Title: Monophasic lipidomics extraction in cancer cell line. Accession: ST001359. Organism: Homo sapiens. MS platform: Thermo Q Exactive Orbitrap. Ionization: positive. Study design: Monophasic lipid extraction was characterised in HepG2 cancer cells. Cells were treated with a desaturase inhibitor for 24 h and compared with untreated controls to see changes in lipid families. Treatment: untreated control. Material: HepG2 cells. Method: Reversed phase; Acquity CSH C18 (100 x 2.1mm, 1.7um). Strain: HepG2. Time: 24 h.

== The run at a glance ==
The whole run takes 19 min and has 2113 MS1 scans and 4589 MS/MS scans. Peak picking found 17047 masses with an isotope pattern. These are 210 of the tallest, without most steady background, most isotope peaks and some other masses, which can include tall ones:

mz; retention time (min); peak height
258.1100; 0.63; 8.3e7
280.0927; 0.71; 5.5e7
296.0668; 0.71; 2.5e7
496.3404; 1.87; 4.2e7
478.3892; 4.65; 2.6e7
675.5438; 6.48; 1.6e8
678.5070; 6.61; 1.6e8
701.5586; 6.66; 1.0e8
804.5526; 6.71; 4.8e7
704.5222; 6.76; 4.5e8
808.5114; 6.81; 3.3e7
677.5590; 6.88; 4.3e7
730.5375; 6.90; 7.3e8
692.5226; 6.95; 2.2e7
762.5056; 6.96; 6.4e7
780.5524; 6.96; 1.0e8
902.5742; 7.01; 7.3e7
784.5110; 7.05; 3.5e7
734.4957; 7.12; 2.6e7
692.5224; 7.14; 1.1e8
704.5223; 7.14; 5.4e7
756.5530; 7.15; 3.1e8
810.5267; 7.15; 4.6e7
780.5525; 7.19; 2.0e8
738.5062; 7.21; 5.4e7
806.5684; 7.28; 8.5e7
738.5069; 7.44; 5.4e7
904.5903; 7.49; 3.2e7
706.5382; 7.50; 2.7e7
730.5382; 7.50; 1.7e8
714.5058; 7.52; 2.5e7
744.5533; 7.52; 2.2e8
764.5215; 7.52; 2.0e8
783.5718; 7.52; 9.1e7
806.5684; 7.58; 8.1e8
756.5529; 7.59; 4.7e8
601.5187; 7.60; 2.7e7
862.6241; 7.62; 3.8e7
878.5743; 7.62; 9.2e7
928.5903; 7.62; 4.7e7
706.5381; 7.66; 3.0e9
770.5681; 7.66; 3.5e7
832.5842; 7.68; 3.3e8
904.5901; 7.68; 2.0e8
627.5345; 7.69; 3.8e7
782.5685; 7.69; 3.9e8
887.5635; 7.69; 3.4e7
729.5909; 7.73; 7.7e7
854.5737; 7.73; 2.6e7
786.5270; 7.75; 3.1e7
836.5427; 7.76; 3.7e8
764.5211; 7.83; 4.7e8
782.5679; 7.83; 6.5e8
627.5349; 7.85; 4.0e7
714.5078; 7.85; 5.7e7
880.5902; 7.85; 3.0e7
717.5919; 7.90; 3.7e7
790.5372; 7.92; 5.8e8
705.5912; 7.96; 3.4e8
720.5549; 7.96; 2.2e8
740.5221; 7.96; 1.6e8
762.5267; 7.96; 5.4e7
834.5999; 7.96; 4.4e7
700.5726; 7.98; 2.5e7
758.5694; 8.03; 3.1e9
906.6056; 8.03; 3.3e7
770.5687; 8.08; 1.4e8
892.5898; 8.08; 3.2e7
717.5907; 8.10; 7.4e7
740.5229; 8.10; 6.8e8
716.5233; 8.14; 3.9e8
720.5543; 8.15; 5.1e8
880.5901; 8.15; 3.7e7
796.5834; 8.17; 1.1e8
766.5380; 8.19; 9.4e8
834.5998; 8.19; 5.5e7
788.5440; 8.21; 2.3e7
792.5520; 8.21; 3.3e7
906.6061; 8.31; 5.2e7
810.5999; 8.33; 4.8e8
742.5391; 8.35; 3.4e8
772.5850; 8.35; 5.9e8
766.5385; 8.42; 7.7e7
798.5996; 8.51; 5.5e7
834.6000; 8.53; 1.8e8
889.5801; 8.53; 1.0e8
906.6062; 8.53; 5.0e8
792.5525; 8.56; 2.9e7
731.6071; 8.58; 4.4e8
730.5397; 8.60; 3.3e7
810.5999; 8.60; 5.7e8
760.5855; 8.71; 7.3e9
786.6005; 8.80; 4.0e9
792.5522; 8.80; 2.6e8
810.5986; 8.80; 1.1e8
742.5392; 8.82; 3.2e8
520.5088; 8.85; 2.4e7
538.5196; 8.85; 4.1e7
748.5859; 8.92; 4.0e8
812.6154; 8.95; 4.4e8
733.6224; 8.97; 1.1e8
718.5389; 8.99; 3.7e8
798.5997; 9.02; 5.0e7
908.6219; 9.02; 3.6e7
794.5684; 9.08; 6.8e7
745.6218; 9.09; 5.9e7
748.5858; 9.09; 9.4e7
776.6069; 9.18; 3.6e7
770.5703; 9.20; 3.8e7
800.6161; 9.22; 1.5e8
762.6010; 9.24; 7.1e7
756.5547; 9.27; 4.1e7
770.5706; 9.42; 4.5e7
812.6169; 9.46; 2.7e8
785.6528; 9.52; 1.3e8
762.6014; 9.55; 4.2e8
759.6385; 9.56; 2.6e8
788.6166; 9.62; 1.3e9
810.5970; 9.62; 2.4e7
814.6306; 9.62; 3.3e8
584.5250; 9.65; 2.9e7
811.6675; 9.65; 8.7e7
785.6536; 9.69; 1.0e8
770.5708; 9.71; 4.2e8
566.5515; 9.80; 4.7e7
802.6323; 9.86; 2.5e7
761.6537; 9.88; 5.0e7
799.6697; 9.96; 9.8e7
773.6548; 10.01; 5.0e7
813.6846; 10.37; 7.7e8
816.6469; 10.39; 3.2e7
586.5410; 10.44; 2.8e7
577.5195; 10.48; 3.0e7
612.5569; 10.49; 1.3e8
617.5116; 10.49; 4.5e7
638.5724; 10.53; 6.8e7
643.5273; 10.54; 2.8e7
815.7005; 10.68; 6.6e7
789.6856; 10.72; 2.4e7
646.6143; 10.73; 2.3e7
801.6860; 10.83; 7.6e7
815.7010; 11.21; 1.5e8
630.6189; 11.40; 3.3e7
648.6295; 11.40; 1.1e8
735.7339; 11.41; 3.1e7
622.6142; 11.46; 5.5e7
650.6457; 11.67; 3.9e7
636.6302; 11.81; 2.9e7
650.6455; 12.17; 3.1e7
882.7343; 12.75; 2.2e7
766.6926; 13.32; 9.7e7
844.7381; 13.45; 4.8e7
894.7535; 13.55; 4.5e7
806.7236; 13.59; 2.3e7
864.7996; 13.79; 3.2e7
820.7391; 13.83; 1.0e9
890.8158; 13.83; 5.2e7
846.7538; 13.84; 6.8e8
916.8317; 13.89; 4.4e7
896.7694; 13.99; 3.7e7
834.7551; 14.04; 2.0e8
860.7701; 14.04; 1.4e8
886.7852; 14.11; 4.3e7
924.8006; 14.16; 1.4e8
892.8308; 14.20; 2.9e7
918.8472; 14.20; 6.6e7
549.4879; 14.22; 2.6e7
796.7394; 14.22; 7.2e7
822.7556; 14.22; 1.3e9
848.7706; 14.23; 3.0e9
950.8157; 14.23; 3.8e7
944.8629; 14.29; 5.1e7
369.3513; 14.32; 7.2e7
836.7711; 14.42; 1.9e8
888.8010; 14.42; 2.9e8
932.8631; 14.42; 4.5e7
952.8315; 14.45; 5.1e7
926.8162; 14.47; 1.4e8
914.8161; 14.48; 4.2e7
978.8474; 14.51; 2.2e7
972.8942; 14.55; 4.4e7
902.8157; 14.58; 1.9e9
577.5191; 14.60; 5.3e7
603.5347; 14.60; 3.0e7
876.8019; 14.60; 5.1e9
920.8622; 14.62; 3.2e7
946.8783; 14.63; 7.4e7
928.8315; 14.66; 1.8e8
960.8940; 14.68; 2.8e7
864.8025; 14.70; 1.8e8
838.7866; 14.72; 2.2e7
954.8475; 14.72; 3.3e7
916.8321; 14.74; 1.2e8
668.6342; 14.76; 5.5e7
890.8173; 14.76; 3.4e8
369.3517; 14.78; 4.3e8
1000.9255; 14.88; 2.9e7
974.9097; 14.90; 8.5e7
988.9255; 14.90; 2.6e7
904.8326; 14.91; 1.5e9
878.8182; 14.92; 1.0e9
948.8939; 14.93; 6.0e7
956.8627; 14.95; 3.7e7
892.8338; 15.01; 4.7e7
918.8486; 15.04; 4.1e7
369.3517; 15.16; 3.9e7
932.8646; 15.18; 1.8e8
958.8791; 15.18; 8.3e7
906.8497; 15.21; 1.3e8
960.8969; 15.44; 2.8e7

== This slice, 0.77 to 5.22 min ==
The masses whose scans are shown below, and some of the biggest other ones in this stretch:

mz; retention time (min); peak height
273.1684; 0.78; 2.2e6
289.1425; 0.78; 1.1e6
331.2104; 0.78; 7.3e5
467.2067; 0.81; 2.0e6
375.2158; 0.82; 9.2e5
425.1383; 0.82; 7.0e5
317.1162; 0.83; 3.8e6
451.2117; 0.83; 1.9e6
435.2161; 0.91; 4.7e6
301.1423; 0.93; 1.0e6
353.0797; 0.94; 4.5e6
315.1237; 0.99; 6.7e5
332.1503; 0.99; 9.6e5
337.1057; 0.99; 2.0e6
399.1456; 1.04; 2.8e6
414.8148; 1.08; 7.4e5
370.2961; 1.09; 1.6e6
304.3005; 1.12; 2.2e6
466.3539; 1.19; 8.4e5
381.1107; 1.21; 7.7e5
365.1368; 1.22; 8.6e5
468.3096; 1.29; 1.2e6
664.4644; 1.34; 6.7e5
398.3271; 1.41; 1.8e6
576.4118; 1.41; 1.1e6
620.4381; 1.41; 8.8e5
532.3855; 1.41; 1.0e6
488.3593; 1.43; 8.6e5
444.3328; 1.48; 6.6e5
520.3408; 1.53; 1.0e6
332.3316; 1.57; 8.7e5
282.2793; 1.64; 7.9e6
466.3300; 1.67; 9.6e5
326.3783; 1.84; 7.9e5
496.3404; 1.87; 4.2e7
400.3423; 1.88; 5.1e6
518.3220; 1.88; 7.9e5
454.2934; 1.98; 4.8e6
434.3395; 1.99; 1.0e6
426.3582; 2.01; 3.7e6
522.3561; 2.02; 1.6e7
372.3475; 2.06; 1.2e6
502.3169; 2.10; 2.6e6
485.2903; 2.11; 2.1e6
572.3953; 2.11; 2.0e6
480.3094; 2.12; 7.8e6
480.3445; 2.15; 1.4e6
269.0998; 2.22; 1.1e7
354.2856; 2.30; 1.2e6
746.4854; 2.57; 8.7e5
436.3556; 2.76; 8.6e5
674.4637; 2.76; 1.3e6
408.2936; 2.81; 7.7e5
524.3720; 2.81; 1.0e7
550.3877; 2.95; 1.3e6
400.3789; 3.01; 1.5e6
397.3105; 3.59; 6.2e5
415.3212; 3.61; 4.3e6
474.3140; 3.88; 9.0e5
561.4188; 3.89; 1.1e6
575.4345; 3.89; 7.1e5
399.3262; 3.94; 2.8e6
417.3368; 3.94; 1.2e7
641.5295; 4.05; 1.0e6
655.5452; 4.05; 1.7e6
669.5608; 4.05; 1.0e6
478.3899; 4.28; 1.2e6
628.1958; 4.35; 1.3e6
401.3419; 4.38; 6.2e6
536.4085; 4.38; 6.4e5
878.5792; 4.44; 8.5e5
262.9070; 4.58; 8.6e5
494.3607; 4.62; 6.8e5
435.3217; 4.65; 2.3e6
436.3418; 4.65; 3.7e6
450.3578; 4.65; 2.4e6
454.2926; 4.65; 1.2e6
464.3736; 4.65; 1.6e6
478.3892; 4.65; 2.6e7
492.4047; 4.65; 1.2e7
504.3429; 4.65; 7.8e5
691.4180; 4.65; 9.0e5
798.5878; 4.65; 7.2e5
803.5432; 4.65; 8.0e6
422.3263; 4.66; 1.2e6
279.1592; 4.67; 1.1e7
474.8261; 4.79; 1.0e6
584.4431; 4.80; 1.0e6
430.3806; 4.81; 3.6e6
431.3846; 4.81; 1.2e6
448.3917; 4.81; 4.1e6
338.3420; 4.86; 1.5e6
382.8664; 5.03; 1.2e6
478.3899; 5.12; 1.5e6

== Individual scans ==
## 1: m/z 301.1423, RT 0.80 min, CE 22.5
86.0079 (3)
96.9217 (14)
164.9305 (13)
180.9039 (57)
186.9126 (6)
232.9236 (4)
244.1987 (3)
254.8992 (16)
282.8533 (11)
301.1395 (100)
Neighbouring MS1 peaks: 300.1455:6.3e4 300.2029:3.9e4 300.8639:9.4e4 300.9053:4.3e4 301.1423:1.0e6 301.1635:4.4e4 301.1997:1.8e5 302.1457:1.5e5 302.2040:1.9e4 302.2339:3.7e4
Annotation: Ion formula C16H22NaO4+; adduct and structure open. This ion alone may not settle the call.

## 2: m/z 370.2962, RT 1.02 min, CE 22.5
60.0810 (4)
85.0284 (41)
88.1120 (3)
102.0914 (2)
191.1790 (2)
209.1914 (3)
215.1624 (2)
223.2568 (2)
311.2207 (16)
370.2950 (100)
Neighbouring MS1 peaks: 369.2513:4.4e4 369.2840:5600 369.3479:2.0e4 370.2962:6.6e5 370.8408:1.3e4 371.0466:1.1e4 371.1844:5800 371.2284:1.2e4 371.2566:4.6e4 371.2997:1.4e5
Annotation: Ion C21H40NO4+, likely [M]+ of C21H40NO4; structure open. Class: Fatty Acyls.
Assigned peaks: 370.2950 = precursor; 311.2207 = C18H31O4+ (loss of C3H9N); 191.1790 = C14H23+; 102.0914 = C5H12NO+; 88.1120 = C5H14N+; 85.0284 = C4H5O2+; 60.0810 = C3H10N+

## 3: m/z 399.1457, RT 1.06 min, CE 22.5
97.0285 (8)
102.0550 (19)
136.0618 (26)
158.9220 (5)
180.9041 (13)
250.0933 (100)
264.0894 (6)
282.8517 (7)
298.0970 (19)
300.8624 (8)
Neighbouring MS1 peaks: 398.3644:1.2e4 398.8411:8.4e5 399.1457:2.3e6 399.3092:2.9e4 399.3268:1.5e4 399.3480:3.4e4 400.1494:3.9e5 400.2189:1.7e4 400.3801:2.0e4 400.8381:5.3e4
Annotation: C15H23N6O5S, seen as [M]+. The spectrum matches S-adenosyl-L-methionine, C[S+](CCC(N)C(=O)O)CC1OC(n2cnc3c(N)ncnc32)C(O)C1O (MSI level 2). Isomers are not excluded. Belongs to 5-deoxyribonucleosides.
Assigned peaks: 298.0970 = C11H16N5O3S+; 250.0933 = C10H12N5O3+ (*CC1OC(n2cnc3c(N)ncnc32)C(O)C1O); 136.0618 = C5H6N5+ protonated adenine; 102.0550 = C4H8NO2+ (*CCC(N)C(=O)O); 97.0285 = C5H5O2+

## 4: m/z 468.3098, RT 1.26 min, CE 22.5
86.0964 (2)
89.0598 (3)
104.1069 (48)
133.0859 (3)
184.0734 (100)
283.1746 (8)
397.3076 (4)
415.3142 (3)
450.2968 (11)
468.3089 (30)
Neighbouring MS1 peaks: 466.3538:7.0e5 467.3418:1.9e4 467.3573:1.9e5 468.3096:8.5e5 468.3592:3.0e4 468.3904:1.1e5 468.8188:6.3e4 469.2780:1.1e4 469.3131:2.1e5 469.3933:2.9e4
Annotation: Level 3: LPC 14:0 | C22H46NO7P | [M+H]+. The spectrum gives chain length, not branching or attachment site.
Assigned peaks: 468.3089 = precursor; 450.2968 = C22H45NO6P+ (loss of H2O); 184.0734 = C5H15NO4P+; 104.1069 = C5H14NO+

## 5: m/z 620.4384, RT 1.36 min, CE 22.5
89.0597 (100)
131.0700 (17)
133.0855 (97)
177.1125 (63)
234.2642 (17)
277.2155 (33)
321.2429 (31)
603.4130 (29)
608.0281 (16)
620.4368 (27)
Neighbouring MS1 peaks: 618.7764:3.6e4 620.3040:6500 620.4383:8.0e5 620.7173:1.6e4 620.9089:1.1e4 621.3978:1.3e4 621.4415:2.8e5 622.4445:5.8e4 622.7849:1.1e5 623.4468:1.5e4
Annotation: Tentatively Igepal CA, CC(C)(C)CC(C)(C)c1ccc(OCCOCCOCCOCCOCCOCCOCCOCCOCCO)cc1 (C32H58O10, [M+NH4]+). Class: Benzene and substituted derivatives.
Ranked candidates for C32H58O10 [M+NH4]+: Igepal CA, CC(C)(C)CC(C)(C)c1ccc(OCCOCCOCCOCCOCCOCCOCCOCCOCCO)cc1: 0.62; CCCCCCCCc1ccc(OCCOCCOCCOCCOCCOCCOCCOCCOCCO)cc1: 0.06; other: 0.32
Assigned peaks: 620.4368 = precursor; 603.4130 = C32H59O10+ (loss of NH3); 321.2429 = C20H33O3+; 277.2155 = C18H29O2+; 177.1125 = C8H17O4+; 133.0855 = C6H13O3+; 131.0700 = C6H11O3+; 89.0597 = C4H9O2+

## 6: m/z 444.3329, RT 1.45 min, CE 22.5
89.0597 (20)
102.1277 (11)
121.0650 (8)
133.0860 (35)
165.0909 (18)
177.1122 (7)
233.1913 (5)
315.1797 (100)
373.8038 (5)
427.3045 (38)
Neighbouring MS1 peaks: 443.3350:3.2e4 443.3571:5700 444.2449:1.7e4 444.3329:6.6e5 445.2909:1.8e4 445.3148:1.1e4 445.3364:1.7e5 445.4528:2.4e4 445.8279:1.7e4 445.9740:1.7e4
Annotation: Ion formula C24H46NO6+; adduct and structure open. Class: Benzene and substituted derivatives.
Assigned peaks: 427.3045 = C24H43O6+ (loss of NH3); 315.1797 = C16H27O6+; 233.1913 = C16H25O+; 165.0909 = C10H13O2+; 121.0650 = C8H9O+

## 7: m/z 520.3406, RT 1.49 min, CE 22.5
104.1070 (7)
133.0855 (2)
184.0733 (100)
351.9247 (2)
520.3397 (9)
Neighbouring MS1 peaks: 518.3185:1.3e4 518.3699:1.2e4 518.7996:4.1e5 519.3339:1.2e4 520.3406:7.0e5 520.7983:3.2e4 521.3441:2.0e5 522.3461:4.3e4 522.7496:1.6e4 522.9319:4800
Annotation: Level 3: LPC 18:2 | C26H50NO7P | [M+H]+.
Assigned peaks: 520.3397 = precursor; 184.0733 = C5H15NO4P+; 104.1070 = C5H14NO+

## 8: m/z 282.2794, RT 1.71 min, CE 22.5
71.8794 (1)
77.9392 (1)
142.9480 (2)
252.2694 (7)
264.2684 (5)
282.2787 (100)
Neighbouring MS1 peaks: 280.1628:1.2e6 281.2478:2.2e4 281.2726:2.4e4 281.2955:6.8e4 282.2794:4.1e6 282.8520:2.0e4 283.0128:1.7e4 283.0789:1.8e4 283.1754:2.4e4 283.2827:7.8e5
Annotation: Ion formula C18H36NO+; adduct and structure open.
Assigned peaks: 282.2787 = precursor; 264.2684 = C18H34N+ (loss of H2O); 252.2694 = C17H34N+ (loss of CH2O)

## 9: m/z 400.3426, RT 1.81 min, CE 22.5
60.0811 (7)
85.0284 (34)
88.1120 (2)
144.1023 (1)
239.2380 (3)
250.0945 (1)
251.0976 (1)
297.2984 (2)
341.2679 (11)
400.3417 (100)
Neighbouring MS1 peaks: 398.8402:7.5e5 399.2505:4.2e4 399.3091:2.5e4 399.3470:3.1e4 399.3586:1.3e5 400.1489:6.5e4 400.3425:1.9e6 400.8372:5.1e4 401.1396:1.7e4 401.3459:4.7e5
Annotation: Ion formula C23H46NO4+; adduct and structure open. Class: Fatty Acyls.
Assigned peaks: 400.3417 = precursor; 341.2679 = C20H37O4+ (loss of C3H9N); 239.2380 = C16H31O+; 88.1120 = C5H14N+; 85.0284 = C4H5O2+; 60.0811 = C3H10N+

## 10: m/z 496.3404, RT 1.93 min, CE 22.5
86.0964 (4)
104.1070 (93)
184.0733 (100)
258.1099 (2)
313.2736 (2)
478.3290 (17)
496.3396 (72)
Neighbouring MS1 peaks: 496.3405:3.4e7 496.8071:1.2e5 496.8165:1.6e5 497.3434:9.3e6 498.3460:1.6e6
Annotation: lysophosphatidylcholine; LPC 16:0; C24H50NO7P; [M+H]+.
Assigned peaks: 496.3396 = precursor; 478.3290 = C24H49NO6P+ (loss of H2O); 184.0733 = C5H15NO4P+; 104.1070 = C5H14NO+; 86.0964 = C5H12N+

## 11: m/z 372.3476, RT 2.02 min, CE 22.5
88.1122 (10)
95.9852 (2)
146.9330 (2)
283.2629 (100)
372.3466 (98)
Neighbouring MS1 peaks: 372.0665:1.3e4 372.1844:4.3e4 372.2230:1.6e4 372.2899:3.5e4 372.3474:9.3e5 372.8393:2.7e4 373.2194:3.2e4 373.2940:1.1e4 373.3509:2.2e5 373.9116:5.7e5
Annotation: Best ion formula, uncertain: C22H46NO3+.
Ranked candidates for C22H46NO3 [M]+: 2-hexadecanoyloxyethyl-(2-hydroxyethyl)-dimethylazanium, CCCCCCCCCCCCCCCC(=O)OCC[N+](C)(C)CCO: 0.16; other: 0.84
Assigned peaks: 372.3466 = precursor; 283.2629 = C18H35O2+ (loss of C4H11NO); 88.1122 = C5H14N+

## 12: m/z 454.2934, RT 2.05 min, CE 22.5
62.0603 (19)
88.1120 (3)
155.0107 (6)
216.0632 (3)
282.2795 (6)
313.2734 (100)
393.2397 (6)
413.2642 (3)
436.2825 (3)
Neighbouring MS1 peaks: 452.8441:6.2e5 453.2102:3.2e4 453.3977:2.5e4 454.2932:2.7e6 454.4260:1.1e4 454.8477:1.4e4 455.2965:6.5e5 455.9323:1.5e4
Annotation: Fragments are those of a lysophosphatidylethanolamine. Mass fits LPE 16:0, C21H44NO7P, as [M+H]+.
Assigned peaks: 393.2397 = C19H38O6P+ (loss of C2H7NO); 313.2734 = C19H37O3+; 282.2795 = C18H36NO+; 155.0107 = C3H8O5P+; 62.0603 = C2H8NO+

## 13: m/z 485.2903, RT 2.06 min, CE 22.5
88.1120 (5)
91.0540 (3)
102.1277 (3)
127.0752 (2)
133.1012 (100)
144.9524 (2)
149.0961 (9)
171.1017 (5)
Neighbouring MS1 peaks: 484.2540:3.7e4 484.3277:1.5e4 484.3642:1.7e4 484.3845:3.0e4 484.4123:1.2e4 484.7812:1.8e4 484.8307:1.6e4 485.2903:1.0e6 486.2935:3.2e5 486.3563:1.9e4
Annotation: [M+H]+ of C29H40O6, probably CCCc1ccc(C2OC(C(O)CO)C3OC(c4ccc(CCC)cc4)OC(CCC)C3O2)cc1. Class: Benzene and substituted derivatives.
Ranked candidates for C29H40O6 [M+H]+: CCCc1ccc(C2OC(C(O)CO)C3OC(c4ccc(CCC)cc4)OC(CCC)C3O2)cc1: 0.84; other: 0.16
Assigned peaks: 171.1017 = C9H15O3+; 149.0961 = C10H13O+; 133.1012 = C10H13+

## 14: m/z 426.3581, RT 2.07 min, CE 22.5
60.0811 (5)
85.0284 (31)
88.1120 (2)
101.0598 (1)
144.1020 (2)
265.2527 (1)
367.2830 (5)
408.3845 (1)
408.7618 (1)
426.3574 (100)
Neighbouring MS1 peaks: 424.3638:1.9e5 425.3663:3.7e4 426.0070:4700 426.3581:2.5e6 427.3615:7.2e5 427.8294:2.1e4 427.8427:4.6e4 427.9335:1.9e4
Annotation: [M+H]+ of CAR 18:1, C25H47NO4 (rule-based lipid annotation).
Assigned peaks: 426.3574 = precursor; 367.2830 = C22H39O4+ (loss of C3H9N); 144.1020 = C7H14NO2+; 88.1120 = C5H14N+; 85.0284 = C4H5O2+; 60.0811 = C3H10N+

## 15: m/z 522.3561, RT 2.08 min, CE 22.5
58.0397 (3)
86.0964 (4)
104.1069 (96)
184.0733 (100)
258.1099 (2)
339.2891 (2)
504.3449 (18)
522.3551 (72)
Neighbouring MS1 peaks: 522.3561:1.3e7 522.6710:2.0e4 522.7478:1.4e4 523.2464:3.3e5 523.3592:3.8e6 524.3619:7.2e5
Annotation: Fragments are those of a lysophosphatidylcholine. Mass fits LPC 18:1, C26H52NO7P, as [M+H]+. Double-bond position and branching are not determined.
Assigned peaks: 522.3551 = precursor; 504.3449 = C26H51NO6P+ (loss of H2O); 184.0733 = C5H15NO4P+; 104.1069 = C5H14NO+; 86.0964 = C5H12N+

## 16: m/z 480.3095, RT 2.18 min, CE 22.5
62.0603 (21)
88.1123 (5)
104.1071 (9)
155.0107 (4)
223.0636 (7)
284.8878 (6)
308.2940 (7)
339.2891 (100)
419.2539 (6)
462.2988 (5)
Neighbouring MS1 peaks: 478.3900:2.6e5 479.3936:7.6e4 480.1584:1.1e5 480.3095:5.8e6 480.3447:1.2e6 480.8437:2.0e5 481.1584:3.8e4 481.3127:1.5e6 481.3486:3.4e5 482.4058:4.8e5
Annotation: LPE 18:1, C23H46NO7P, [M+H]+; lysophosphatidylethanolamine by its class-specific fragments. Double-bond position and branching are not determined.
Assigned peaks: 462.2988 = C23H45NO6P+ (loss of H2O); 419.2539 = C21H40O6P+ (loss of C2H7NO); 339.2891 = C21H39O3+; 308.2940 = C20H38NO+; 155.0107 = C3H8O5P+; 88.1123 = C5H14N+; 62.0603 = C2H8NO+

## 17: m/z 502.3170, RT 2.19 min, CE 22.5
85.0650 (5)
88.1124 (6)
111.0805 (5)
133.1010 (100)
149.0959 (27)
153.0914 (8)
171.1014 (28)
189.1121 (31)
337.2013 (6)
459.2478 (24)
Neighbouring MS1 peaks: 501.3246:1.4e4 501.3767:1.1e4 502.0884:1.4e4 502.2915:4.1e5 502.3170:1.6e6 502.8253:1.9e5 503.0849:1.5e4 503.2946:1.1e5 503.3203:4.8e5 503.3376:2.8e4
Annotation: Elutes with scan 13, and the two masses fit one molecule, C29H40O6, as [M+H]+ there and [M+NH4]+ here. [M+NH4]+ of C29H40O6, probably CCCc1ccc(C2OC(C(O)CO)C3OC(c4ccc(CCC)cc4)OC(CCC)C3O2)cc1. Class: Benzene and substituted derivatives.
Ranked candidates for C29H40O6 [M+NH4]+: CCCc1ccc(C2OC(C(O)CO)C3OC(c4ccc(CCC)cc4)OC(CCC)C3O2)cc1: 0.80; other: 0.20
Assigned peaks: 337.2013 = C19H29O5+; 189.1121 = C9H17O4+; 171.1014 = C9H15O3+; 153.0914 = C9H13O2+; 149.0959 = C10H13O+; 133.1010 = C10H13+; 111.0805 = C7H11O+; 85.0650 = C5H9O+

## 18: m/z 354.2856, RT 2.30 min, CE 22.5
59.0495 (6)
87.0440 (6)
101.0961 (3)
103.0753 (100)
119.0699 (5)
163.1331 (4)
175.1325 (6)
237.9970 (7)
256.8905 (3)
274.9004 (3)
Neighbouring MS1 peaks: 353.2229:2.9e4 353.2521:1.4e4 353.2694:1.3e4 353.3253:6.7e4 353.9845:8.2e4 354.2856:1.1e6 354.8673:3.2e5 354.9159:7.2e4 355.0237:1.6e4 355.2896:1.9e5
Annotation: Ion C17H40NO6+, likely [M+NH4]+ of C17H36O6; structure open. Class: Organooxygen compounds.
Ranked candidates for C17H36O6 [M+NH4]+: CCCCOCCOCCOCOCCOCCOCCCC: 0.28; other: 0.72
Assigned peaks: 175.1325 = C9H19O3+; 119.0699 = C5H11O3+; 103.0753 = C5H11O2+; 87.0440 = C4H7O2+; 59.0495 = C3H7O+

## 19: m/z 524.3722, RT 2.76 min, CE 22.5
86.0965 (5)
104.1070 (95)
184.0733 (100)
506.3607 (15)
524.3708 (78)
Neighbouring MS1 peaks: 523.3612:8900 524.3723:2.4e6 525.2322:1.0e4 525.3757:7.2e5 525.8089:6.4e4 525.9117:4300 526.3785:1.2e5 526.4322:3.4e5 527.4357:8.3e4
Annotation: LPC 18:0, C26H54NO7P, [M+H]+; lysophosphatidylcholine by its class-specific fragments. The spectrum gives chain length, not branching or attachment site.
Assigned peaks: 524.3708 = precursor; 506.3607 = C26H53NO6P+ (loss of H2O); 184.0733 = C5H15NO4P+; 104.1070 = C5H14NO+; 86.0965 = C5H12N+

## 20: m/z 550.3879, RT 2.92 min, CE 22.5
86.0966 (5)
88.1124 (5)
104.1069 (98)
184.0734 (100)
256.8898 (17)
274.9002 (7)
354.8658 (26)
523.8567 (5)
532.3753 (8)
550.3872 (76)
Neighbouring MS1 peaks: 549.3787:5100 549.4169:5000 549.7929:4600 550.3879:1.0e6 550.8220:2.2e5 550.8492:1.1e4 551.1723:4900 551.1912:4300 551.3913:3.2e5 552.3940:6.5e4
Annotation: Lipid: LPC 20:1 (C28H56NO7P, [M+H]+). Double-bond position and branching are not determined.
Assigned peaks: 550.3872 = precursor; 532.3753 = C28H55NO6P+ (loss of H2O); 184.0734 = C5H15NO4P+; 104.1069 = C5H14NO+; 88.1124 = C5H14N+; 86.0966 = C5H12N+

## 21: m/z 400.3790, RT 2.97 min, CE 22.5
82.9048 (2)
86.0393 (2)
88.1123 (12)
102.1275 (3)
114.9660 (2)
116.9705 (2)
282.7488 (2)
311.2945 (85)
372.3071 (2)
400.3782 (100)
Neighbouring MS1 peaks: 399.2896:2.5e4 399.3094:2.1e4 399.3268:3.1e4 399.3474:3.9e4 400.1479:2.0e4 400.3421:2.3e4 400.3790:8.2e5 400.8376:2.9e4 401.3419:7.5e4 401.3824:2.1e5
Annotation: Best ion formula, uncertain: C24H50NO3+.
Ranked candidates for C24H50NO3 [M]+: 2-hydroxyethyl-dimethyl-(2-octadecanoyloxyethyl)azanium, CCCCCCCCCCCCCCCCCC(=O)OCC[N+](C)(C)CCO: 0.16; other: 0.84
Assigned peaks: 400.3782 = precursor; 311.2945 = C20H39O2+ (loss of C4H11NO); 88.1123 = C5H14N+

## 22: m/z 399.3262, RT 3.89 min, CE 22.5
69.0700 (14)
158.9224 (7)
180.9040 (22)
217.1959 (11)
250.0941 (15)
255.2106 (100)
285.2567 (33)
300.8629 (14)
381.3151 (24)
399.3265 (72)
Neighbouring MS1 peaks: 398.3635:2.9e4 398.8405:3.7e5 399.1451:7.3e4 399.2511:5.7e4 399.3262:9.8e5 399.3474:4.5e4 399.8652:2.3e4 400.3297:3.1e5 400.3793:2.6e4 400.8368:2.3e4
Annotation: Ion formula C27H43O2+; adduct and structure open.
Assigned peaks: 399.3265 = precursor; 381.3151 = C27H41O+ (loss of H2O); 285.2567 = C21H33+; 255.2106 = C19H27+; 217.1959 = C16H25+; 69.0700 = C5H9+

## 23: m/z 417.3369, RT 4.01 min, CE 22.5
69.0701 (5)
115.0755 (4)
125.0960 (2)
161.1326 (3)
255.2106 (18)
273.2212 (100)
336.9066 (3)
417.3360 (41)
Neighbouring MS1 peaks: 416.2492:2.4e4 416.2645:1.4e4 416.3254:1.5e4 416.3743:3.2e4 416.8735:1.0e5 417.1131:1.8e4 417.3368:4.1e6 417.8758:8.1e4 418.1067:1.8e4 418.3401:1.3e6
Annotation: [M+H]+, C27H44O3, CC1CCC2(OC1)OC1CC3C4CCC5CC(O)CCC5(C)C4CCC3(C)C1C2C, Tigogenin [level 2]. Belongs to Prenol lipids.
Assigned peaks: 417.3360 = precursor; 273.2212 = C19H29O+; 255.2106 = C19H27+; 161.1326 = C12H17+; 125.0960 = C8H13O+; 115.0755 = C6H11O2+; 69.0701 = C5H9+

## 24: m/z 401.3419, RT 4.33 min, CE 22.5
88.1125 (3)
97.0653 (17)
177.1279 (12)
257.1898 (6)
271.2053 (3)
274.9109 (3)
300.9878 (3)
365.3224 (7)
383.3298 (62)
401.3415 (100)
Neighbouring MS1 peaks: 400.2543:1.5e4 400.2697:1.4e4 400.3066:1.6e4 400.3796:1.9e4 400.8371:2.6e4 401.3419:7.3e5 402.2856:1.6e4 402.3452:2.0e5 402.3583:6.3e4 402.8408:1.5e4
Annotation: Ion formula C27H45O2+; adduct and structure open. Class: Steroids and steroid derivatives.
Assigned peaks: 401.3415 = precursor; 383.3298 = C27H43O+ (loss of H2O); 365.3224 = C27H41+ (loss of 2 H2O); 271.2053 = C19H27O+; 257.1898 = C18H25O+; 177.1279 = C12H17O+; 97.0653 = C6H9O+

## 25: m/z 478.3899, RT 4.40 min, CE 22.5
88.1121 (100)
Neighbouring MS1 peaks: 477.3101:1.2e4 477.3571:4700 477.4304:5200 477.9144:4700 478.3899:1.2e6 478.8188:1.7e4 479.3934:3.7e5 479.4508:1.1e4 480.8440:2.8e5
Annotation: Ion formula C29H52NO4+; adduct and structure open.
Assigned peaks: 88.1121 = C5H14N+

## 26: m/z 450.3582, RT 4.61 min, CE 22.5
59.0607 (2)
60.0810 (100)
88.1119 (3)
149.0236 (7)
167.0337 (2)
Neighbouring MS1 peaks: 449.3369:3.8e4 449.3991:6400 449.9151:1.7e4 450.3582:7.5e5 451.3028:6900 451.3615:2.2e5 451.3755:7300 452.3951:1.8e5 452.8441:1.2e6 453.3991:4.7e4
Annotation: Ion formula C27H48NO4+; adduct and structure open.
Assigned peaks: 149.0236 = C8H5O3+; 60.0810 = C3H10N+

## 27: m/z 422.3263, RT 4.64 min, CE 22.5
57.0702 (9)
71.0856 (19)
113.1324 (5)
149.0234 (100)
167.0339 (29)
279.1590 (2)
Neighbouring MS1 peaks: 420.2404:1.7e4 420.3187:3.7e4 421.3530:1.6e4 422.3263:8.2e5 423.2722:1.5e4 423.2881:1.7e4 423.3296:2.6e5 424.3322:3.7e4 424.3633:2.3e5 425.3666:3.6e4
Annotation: Ion C25H44NO4+, likely [M+NH4]+ of C25H40O4; structure open. Class: Benzene and substituted derivatives.
Assigned peaks: 167.0339 = C8H7O4+; 149.0234 = C8H5O3+; 113.1324 = C8H17+; 71.0856 = C5H11+; 57.0702 = C4H9+

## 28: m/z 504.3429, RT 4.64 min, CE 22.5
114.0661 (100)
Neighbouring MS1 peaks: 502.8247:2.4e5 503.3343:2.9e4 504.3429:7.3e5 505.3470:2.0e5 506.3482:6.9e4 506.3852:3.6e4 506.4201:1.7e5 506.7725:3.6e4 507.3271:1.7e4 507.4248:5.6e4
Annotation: Best ion formula, uncertain: C28H46N3O5+.
Ranked candidates for C28H42N2O5 [M+NH4]+: fenoxedil, CCCCOc1ccc(OCC(=O)N(CCN(CC)CC)c2cc(OCC)ccc2OCC)cc1: 0.26; other: 0.74
Assigned peaks: 114.0661 = C4H8N3O+

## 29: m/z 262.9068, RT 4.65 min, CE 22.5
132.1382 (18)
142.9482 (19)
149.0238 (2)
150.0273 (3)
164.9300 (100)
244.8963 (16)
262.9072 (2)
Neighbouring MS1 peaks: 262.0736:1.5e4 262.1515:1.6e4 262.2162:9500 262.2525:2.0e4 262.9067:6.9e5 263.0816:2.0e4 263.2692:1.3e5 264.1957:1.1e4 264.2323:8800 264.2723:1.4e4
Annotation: Likely inorganic or metal-containing ion.

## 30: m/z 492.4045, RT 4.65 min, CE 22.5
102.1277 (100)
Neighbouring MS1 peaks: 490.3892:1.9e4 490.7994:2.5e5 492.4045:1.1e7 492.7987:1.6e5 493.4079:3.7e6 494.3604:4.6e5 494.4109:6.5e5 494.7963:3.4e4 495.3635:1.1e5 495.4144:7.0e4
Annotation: Best ion formula, uncertain: C30H54NO4+.
Assigned peaks: 102.1277 = C6H16N+

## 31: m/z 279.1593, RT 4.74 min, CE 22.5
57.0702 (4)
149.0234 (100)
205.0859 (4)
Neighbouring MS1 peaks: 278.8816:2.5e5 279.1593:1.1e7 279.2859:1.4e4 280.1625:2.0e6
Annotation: Tentatively Dibutyl phthalate, CCCCOC(=O)c1ccccc1C(=O)OCCCC or a related isomer (C16H22O4, [M+H]+). Class: Benzene and substituted derivatives.
Ranked candidates for C16H22O4 [M+H]+: Dibutyl phthalate, CCCCOC(=O)c1ccccc1C(=O)OCCCC: 0.38; Butyl isobutyl phthalate, CCCCOC(=O)c1ccccc1C(=O)OCC(C)C: 0.07; Octyl hydrogen phthalate, CCCCCCCCOC(=O)c1ccccc1C(=O)O: 0.04; other: 0.51
Assigned peaks: 149.0234 = C8H5O3+

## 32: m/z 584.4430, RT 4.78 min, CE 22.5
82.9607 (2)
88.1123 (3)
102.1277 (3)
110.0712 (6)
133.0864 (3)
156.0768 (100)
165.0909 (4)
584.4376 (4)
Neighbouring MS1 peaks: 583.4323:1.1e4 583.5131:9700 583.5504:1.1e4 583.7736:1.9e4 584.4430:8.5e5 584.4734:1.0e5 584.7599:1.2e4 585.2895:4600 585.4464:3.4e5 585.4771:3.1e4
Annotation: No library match. Tentative formulas, best first: C35H58N3O4+, score 0.29.

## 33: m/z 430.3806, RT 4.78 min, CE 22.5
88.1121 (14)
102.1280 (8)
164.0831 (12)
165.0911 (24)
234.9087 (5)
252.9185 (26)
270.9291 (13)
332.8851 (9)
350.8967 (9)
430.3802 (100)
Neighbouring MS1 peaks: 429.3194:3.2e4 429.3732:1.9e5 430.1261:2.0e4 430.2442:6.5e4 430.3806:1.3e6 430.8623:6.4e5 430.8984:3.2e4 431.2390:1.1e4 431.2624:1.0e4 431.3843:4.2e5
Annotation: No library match. Formula: undetermined. Fragments with one fitting formula: 102.1280 C6H16N+, 88.1121 C5H14N+.

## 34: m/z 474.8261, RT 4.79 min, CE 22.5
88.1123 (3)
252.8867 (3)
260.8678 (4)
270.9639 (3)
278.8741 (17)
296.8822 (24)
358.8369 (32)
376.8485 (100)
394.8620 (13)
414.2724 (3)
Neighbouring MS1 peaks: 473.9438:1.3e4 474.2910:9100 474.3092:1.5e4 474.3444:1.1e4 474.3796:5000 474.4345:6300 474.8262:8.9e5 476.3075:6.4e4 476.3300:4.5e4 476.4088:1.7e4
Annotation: Likely inorganic or metal-containing ion.

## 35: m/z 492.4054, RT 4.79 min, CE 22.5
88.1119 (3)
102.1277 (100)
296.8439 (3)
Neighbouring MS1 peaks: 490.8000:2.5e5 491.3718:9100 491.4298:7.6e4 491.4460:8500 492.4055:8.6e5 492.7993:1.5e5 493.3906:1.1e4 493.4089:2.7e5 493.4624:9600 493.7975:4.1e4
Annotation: Best ion formula, uncertain: C30H54NO4+.
Assigned peaks: 102.1277 = C6H16N+

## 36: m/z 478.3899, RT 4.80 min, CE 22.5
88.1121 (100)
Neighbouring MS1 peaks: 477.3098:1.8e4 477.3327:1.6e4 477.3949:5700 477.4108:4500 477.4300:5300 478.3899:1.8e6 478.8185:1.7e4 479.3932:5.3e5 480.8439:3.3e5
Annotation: Ion formula C29H52NO4+; adduct and structure open.
Assigned peaks: 88.1121 = C5H14N+

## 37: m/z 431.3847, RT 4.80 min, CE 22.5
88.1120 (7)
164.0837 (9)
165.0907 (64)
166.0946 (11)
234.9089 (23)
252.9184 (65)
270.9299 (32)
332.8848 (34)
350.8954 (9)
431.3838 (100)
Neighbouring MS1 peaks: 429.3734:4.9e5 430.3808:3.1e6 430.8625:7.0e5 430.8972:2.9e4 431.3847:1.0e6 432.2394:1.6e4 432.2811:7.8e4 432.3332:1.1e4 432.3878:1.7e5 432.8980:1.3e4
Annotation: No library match. Formula: undetermined. Fragments with one fitting formula: 88.1120 C5H14N+.

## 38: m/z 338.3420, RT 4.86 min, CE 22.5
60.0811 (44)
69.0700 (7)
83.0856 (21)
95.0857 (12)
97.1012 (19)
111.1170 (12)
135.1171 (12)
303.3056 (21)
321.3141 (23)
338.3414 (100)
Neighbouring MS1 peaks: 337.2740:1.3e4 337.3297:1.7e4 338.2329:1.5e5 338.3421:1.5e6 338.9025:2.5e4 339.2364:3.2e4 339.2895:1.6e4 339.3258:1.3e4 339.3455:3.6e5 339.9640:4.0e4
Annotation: Lipid FA 22:1 amide (C22H43NO, [M+H]+); chains and positions are not fixed.
Assigned peaks: 338.3414 = precursor; 321.3141 = C22H41O+ (loss of NH3); 303.3056 = C22H39+ (loss of H2O + NH3); 135.1171 = C10H15+; 111.1170 = C8H15+; 97.1012 = C7H13+; 95.0857 = C7H11+; 83.0856 = C6H11+; 69.0700 = C5H9+; 60.0811 = C3H10N+

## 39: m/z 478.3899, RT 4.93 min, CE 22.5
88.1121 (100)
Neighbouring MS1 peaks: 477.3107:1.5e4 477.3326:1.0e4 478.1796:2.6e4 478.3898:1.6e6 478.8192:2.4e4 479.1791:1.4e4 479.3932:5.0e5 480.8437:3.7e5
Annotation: Ion formula C29H52NO4+; adduct and structure open.
Assigned peaks: 88.1121 = C5H14N+

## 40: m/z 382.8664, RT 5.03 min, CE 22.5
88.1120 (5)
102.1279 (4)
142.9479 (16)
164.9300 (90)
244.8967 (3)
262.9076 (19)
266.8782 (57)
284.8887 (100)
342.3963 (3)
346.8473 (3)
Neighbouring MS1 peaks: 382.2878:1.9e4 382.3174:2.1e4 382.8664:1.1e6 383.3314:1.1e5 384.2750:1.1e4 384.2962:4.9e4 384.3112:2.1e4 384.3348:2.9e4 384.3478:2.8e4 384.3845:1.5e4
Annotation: Likely inorganic or metal-containing ion.

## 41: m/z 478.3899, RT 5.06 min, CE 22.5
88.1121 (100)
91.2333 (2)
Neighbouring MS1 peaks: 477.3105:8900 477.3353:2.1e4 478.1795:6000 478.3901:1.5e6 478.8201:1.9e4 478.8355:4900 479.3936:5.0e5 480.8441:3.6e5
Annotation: Ion formula C29H52NO4+; adduct and structure open.
Assigned peaks: 88.1121 = C5H14N+

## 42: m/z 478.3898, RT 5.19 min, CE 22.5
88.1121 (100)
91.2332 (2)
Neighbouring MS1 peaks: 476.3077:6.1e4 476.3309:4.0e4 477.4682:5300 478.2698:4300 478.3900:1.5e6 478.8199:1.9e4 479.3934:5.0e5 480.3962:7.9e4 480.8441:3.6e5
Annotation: Ion formula C29H52NO4+; adduct and structure open. This scan alone may not settle the call.
Assigned peaks: 88.1121 = C5H14N+

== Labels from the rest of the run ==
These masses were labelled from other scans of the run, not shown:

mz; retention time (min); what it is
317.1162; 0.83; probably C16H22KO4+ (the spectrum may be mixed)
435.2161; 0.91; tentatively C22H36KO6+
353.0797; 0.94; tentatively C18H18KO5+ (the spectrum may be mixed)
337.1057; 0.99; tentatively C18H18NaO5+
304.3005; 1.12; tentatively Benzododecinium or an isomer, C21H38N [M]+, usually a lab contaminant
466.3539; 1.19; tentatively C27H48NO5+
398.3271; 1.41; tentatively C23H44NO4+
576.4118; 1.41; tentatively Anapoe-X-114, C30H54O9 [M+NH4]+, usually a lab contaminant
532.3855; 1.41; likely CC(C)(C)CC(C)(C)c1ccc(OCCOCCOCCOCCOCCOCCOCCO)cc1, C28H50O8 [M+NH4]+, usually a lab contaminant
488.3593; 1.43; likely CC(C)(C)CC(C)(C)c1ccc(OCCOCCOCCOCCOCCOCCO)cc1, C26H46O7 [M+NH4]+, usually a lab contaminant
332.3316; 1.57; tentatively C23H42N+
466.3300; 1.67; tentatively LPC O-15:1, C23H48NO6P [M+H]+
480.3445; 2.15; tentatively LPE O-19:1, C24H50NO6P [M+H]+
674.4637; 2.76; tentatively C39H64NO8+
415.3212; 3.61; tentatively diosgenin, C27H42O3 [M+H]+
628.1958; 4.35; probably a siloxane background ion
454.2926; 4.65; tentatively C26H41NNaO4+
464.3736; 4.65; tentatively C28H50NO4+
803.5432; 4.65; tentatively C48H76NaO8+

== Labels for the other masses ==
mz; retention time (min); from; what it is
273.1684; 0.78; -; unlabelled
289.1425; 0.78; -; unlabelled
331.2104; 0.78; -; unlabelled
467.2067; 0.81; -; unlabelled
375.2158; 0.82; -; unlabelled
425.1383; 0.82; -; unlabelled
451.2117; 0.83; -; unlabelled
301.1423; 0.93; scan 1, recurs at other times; probably C16H22NaO4+ (perhaps background, or a peak's tail)
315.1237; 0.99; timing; probably [M+H]+ of the molecule that gives 337.1057 (tentatively C18H18O5)
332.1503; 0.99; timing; probably [M+NH4]+ of the molecule that gives 337.1057 (tentatively C18H18O5)
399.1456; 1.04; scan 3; putatively S-adenosyl-L-methionine, C15H23N6O5S [M]+
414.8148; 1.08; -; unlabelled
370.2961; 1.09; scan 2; probably C21H40NO4 [M]+
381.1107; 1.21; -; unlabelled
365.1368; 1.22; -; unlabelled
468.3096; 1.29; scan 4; LPC 14:0, C22H46NO7P [M+H]+
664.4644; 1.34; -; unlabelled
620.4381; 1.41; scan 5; tentatively Igepal CA, C32H58O10 [M+NH4]+, usually a lab contaminant
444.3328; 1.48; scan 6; C24H46NO6+
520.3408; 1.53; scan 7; LPC 18:2, C26H50NO7P [M+H]+
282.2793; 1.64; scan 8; C18H36NO+
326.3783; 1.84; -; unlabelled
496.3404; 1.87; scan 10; LPC 16:0, C24H50NO7P [M+H]+
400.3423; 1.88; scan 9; C23H46NO4+
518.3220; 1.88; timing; probably [M+Na]+ of the molecule that gives 496.3404 (LPC 16:0)
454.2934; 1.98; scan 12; LPE 16:0, C21H44NO7P [M+H]+
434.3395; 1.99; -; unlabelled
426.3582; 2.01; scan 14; CAR 18:1, C25H47NO4 [M+H]+
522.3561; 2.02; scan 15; LPC 18:1, C26H52NO7P [M+H]+
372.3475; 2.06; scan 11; tentatively C22H46NO3+
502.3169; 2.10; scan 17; likely CCCc1ccc(C2OC(C(O)CO)C3OC(c4ccc(CCC)cc4)OC(CCC)C3O2)cc1, C29H40O6 [M+NH4]+
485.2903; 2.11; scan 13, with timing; probably [M+H]+ of the molecule that gives 502.3169 (C29H40O6)
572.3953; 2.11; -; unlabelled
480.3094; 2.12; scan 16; LPE 18:1, C23H46NO7P [M+H]+
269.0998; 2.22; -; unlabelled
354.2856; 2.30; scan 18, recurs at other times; probably C17H36O6 [M+NH4]+ (perhaps background, or a peak's tail)
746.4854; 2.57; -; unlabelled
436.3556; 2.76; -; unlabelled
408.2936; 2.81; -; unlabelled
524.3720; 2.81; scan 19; LPC 18:0, C26H54NO7P [M+H]+
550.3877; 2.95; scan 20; LPC 20:1, C28H56NO7P [M+H]+
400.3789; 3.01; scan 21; tentatively C24H50NO3+
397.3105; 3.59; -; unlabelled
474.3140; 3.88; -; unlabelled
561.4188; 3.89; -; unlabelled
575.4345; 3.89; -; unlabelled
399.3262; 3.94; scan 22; C27H43O2+
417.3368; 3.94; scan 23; putatively Tigogenin, C27H44O3 [M+H]+
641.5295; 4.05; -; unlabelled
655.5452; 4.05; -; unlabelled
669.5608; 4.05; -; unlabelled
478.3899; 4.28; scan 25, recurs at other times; C29H52NO4+ (perhaps background, or a peak's tail)
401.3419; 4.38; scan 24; C27H45O2+
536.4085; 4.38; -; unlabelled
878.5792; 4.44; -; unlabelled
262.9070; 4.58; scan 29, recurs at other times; probably an inorganic or metal-containing ion (perhaps background, or a peak's tail)
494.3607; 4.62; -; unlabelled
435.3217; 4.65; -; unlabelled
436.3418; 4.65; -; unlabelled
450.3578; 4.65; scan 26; C27H48NO4+
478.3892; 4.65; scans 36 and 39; C29H52NO4+
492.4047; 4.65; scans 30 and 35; tentatively C30H54NO4+
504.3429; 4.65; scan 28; tentatively C28H46N3O5+
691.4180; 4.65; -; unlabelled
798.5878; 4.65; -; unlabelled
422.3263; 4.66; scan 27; probably C25H40O4 [M+NH4]+
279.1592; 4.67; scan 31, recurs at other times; tentatively Dibutyl phthalate or an isomer, C16H22O4 [M+H]+, usually a lab contaminant (perhaps background, or a peak's tail)
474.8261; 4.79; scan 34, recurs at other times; probably an inorganic or metal-containing ion (perhaps background, or a peak's tail)
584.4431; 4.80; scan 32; unlabelled
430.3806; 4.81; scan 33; unlabelled
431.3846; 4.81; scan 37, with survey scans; probably an isotope peak of 430.3806
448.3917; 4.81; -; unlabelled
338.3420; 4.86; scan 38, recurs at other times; FA 22:1 amide, C22H43NO [M+H]+, usually a lab contaminant (perhaps background, or a peak's tail)
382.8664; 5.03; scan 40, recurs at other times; probably an inorganic or metal-containing ion (perhaps background, or a peak's tail)
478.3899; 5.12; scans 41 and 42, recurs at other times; C29H52NO4+ (perhaps background, or a peak's tail)

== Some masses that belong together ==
- At 0.99 min, 3 masses probably come from one molecule, C18H18O5: 337.1057 [M+Na]+, 315.1237 [M+H]+ and 332.1503 [M+NH4]+.
- At 1.87 min, 2 masses probably come from one molecule, LPC 16:0 (C24H50NO7P): 496.3404 [M+H]+ and 518.3220 [M+Na]+.
- At 2.10 min, 2 masses probably come from one molecule, likely CCCc1ccc(C2OC(C(O)CO)C3OC(c4ccc(CCC)cc4)OC(CCC)C3O2)cc1 (C29H40O6): 502.3169 [M+NH4]+ and 485.2903 [M+H]+.